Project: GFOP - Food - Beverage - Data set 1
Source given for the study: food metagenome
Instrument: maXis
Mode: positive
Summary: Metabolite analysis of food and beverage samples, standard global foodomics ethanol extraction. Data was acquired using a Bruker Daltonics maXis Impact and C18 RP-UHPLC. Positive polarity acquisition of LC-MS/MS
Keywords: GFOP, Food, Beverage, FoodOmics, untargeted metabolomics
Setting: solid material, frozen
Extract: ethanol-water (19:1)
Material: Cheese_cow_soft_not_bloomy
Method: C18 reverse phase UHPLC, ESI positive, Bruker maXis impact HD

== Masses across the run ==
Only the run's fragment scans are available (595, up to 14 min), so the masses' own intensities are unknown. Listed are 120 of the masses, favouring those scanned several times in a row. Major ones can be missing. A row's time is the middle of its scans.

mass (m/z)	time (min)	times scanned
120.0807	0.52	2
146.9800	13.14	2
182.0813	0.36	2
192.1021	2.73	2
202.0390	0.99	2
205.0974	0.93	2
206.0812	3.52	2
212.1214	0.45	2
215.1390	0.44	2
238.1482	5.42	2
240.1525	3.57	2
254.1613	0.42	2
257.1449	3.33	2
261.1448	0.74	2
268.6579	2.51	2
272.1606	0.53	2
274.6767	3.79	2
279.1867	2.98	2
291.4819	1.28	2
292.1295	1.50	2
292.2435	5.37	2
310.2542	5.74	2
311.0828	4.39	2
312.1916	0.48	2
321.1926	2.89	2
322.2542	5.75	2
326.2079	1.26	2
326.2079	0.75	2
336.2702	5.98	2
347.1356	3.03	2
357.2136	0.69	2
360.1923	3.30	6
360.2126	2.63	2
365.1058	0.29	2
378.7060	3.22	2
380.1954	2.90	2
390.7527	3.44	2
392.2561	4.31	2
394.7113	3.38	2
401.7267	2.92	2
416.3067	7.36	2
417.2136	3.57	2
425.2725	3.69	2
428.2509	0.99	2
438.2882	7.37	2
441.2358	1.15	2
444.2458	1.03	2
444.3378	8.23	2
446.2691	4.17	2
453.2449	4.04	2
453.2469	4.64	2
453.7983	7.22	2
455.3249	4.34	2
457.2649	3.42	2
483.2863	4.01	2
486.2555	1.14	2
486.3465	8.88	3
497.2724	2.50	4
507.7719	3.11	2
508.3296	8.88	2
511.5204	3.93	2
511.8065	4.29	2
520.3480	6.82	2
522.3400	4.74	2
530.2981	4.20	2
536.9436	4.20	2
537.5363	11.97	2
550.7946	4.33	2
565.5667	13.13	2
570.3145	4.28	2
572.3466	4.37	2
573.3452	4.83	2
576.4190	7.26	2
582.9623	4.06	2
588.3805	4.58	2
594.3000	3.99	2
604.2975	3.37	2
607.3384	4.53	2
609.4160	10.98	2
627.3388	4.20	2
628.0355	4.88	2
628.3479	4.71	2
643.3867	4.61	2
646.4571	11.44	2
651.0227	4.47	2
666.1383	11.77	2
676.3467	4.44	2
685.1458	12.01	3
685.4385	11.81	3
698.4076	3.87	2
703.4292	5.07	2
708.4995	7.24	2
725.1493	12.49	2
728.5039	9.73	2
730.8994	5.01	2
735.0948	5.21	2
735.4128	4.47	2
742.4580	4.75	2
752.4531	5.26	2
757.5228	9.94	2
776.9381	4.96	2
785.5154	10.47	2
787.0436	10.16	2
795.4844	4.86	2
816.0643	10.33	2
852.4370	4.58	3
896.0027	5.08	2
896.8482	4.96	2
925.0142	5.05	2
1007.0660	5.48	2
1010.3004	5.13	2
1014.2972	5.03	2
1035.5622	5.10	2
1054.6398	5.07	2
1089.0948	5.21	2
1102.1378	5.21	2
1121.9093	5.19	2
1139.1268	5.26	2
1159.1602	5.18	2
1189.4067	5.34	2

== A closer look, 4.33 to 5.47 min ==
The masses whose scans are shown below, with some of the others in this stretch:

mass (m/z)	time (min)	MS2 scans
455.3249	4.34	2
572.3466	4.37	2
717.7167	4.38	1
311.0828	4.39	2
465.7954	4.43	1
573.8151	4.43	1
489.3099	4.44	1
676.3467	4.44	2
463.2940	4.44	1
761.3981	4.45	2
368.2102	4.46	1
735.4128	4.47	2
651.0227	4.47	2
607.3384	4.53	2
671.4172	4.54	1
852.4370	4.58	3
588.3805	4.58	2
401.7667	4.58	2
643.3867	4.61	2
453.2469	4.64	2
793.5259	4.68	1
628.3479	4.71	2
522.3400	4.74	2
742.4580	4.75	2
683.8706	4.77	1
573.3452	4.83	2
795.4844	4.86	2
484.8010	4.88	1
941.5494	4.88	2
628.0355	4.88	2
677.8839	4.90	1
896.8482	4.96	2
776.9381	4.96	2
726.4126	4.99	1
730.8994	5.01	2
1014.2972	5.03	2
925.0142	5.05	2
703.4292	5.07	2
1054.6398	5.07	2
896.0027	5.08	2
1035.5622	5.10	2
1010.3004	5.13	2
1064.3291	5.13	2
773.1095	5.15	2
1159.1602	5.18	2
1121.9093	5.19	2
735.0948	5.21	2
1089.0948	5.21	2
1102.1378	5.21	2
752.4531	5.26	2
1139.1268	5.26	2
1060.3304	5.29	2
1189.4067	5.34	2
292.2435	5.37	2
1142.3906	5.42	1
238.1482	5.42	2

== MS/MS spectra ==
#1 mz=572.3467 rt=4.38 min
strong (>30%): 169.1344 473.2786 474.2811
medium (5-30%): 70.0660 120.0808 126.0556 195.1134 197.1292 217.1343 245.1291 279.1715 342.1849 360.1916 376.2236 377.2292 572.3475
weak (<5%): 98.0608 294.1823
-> [M+H]+ of C30H45N5O6; a weak lead is CC(C)CC(NC(=O)C(Cc1ccccc1)NC(=O)C1CCCN1C(=O)C1CCCN1C(=O)C(N)C(C)C)C(=O)O or something close to it.
Peaks: 70.0660 C4H8N+; 120.0808 C8H10N+; 126.0556 C6H8NO2+; 169.1344 C9H17N2O+; 195.1134 C10H15N2O2+; 197.1292 C10H17N2O2+; 217.1343 C13H17N2O+; 245.1291 C14H17N2O2+; 279.1715 C15H23N2O3+; 360.1916 C19H26N3O4+; 376.2236 C20H30N3O4+; 572.3475 precursor

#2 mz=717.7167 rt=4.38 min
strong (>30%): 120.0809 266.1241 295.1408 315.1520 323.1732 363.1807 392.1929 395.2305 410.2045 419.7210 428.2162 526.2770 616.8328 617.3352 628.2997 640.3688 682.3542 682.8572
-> Low-mass fragments fit 120.0809 C8H10N+.

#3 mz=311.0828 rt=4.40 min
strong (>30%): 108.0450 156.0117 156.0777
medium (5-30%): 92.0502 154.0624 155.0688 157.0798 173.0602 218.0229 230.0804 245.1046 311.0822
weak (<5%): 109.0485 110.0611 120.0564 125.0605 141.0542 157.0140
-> Likely Sulfadimethoxine, COc1cc(NS(=O)(=O)c2ccc(N)cc2)nc(OC)n1 (C12H14N4O4S, [M+H]+).
Peaks: 92.0502 C6H6N+ (piece *c1ccc(N)cc1); 108.0450 C6H6NO+; 154.0624 C8H10O3+•; 156.0117 C6H6NO2S+ (piece *S(=O)(=O)c1ccc(N)cc1); 156.0777 C6H10N3O2+ (piece *Nc1cc(OC)nc(OC)n1); 218.0229 C6H8N3O4S+ (piece *S(=O)(=O)Nc1cc(OC)nc(OC)n1); 311.0822 precursor
Chance of each structure for C12H14N4O4S [M+H]+: Sulfadimethoxine, COc1cc(NS(=O)(=O)c2ccc(N)cc2)nc(OC)n1: 79%; sulphamoprine, COc1cc(OC)nc(NS(=O)(=O)c2ccc(N)cc2)n1: 9%; Sulfadoxine, COc1ncnc(NS(=O)(=O)c2ccc(N)cc2)c1OC: 5%; none of these: 7%

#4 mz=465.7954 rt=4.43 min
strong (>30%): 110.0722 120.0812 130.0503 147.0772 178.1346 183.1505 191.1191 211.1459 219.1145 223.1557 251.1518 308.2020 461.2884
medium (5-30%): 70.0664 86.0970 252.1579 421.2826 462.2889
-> Low-mass fragments fit 130.0503 C5H8NO3+, 120.0812 C8H10N+, 86.0970 C5H12N+.

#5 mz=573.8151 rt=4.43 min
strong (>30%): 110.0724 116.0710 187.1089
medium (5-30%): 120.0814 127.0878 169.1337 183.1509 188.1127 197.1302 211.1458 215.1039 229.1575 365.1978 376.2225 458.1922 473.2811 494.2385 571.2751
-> Low-mass fragments fit 169.1337 C9H17N2O+, 120.0814 C8H10N+, 116.0710 C5H10NO2+.

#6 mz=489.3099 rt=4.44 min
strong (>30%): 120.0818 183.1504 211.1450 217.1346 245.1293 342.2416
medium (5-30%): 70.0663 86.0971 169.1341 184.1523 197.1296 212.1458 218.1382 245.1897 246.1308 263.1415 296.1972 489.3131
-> Likely formula C26H40N4O5 ([M+H]+, ion C26H41N4O5+).

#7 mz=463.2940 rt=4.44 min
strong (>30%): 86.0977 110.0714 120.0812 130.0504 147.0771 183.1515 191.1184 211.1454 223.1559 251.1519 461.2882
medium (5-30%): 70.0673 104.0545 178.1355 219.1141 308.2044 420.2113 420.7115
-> Low-mass fragments fit 130.0504 C5H8NO3+, 120.0812 C8H10N+, 110.0714 C5H8N3+.

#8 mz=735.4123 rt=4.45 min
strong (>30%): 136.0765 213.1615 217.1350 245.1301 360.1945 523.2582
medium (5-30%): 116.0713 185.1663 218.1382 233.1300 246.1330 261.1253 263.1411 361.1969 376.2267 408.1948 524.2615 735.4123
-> Ion formula C39H55N6O8+; adduct and structure open.

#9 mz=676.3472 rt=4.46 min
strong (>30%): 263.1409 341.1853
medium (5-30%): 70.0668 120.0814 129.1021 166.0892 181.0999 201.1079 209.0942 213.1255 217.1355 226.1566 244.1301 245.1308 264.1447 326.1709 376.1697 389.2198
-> Low-mass fragments fit 129.1021 C6H13N2O+, 120.0814 C8H10N+.

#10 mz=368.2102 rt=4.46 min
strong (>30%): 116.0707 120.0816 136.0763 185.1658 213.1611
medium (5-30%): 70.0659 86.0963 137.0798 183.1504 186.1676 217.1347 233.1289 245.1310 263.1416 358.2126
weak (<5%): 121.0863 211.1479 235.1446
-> Low-mass fragments fit 136.0763 C8H10NO+, 116.0707 C5H10NO2+, 86.0963 C5H12N+.

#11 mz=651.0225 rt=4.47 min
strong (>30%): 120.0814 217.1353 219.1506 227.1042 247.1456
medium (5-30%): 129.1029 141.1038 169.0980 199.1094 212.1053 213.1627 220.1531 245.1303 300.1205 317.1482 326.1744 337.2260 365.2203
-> Low-mass fragments fit 129.1029 C6H13N2O+, 120.0814 C8H10N+.

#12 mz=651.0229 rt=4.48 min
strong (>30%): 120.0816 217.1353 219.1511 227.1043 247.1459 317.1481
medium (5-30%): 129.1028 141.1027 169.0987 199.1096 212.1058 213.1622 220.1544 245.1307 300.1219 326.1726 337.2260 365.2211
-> Low-mass fragments fit 141.1027 C7H13N2O+, 129.1028 C6H13N2O+.

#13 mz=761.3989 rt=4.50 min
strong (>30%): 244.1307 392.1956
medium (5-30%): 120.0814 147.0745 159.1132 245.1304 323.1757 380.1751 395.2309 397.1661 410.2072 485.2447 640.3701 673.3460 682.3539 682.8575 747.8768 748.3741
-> Low-mass fragments fit 159.1132 C7H15N2O2+, 120.0814 C8H10N+.

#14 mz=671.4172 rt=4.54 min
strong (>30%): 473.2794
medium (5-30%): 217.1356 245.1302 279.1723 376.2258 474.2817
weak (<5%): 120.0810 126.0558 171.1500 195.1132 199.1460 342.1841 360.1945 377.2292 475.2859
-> [M+H]+ of C35H54N6O7; a weak lead is CC(C)CC(NC(=O)C(Cc1ccccc1)NC(=O)C1CCCN1C(=O)C1CCCN1C(=O)C(NC(=O)C(N)C(C)C)C(C)C)C(=O)O or something close to it.
Peaks: 120.0810 C8H10N+; 473.2794 C27H39NO6+•

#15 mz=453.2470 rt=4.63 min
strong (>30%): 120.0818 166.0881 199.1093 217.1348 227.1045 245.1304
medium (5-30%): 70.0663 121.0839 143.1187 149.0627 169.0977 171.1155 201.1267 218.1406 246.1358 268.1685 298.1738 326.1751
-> Ion formula C23H34N4NaO4+; adduct and structure open. This ion alone may not settle the call.

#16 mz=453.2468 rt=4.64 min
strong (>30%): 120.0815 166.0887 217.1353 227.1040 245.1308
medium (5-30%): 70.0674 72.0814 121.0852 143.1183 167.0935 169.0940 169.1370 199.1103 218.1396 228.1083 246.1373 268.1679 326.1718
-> Likely formula C23H34N4O4 ([M+Na]+, ion C23H34N4NaO4+). This ion alone may not settle the call.
Peaks: 72.0814 C4H10N+; 120.0815 C8H10N+; 143.1183 C7H15N2O+; 227.1040 C13H16NaO2+; 268.1679 C16H23NNaO+; 326.1718 C18H25NNaO3+

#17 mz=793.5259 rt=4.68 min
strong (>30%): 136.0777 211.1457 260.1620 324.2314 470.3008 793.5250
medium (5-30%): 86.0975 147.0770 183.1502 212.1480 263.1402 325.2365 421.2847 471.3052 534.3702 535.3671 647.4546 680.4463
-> No confident match or formula.

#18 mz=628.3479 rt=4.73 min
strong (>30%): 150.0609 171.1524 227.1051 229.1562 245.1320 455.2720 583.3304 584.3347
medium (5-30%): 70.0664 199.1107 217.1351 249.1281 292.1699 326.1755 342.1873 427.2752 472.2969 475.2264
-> Not annotated.

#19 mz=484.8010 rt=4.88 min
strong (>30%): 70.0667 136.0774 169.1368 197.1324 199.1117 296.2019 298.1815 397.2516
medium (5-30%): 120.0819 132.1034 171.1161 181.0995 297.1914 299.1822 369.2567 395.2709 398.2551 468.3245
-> Low-mass fragments fit 171.1161 C13H15+.

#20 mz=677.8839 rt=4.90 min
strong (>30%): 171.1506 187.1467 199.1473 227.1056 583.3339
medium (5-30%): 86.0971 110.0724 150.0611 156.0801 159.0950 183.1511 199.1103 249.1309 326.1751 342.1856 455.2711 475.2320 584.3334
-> Low-mass fragments fit 156.0801 C11H10N+, 86.0971 C5H12N+.

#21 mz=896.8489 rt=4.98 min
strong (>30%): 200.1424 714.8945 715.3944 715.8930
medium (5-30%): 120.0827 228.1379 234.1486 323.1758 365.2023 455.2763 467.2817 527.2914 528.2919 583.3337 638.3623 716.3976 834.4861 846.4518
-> No confident match or formula.

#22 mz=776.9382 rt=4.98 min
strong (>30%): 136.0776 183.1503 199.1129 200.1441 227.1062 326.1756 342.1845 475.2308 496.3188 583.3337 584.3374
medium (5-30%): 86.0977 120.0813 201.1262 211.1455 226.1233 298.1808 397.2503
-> Low-mass fragments fit 120.0813 C8H10N+.

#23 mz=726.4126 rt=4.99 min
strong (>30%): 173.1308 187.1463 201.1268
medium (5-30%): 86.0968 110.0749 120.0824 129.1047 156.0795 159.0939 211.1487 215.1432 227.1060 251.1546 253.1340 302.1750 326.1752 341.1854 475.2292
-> Low-mass fragments fit 86.0968 C5H12N+.

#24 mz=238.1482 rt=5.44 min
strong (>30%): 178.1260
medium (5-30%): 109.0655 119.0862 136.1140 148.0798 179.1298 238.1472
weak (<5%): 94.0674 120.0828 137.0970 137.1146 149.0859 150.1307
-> Mass differences fit C2H4O2 to 178.1260. Formula candidates: C10H24NO3S+ 0.14.

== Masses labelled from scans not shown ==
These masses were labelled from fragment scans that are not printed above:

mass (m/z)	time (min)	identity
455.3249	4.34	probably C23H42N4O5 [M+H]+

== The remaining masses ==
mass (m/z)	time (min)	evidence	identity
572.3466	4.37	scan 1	tentatively CC(C)CC(NC(=O)C(Cc1ccccc1)NC(=O)C1CCCN1C(=O)C1CCCN1C(=O)C(N)C(C)C)C(=O)O or an isomer, C30H45N5O6 [M+H]+
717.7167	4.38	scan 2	unknown
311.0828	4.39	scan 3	likely Sulfadimethoxine, C12H14N4O4S [M+H]+, often an added standard
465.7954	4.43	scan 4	unknown
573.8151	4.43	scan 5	unknown
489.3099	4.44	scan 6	probably C26H40N4O5 [M+H]+
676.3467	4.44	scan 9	unknown
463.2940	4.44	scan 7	unknown
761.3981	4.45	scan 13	unknown
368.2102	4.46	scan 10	unknown
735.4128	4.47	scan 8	probably C39H55N6O8+
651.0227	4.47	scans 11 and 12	unknown
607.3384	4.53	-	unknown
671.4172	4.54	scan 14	tentatively CC(C)CC(NC(=O)C(Cc1ccccc1)NC(=O)C1CCCN1C(=O)C1CCCN1C(=O)C(NC(=O)C(N)C(C)C)C(C)C)C(=O)O or an isomer, C35H54N6O7 [M+H]+
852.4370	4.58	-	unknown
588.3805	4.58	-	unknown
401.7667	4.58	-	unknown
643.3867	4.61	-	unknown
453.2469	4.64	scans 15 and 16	probably C23H34N4O4 [M+Na]+
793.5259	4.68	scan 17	unknown
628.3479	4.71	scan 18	unknown
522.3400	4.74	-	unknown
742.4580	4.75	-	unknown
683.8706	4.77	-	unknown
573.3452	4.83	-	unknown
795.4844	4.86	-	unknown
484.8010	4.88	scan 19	unknown
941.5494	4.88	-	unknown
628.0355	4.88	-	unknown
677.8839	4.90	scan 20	unknown
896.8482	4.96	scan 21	unknown
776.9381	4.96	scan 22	unknown
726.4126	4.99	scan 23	unknown
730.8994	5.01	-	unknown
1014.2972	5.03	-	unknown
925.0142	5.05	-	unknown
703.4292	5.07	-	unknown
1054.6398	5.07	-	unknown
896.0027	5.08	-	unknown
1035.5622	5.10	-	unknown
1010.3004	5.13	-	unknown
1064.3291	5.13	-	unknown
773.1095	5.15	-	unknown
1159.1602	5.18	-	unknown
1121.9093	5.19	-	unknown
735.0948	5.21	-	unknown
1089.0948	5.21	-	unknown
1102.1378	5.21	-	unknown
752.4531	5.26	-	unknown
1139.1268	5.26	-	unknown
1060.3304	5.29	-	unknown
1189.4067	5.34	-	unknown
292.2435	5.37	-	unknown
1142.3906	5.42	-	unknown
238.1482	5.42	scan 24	unknown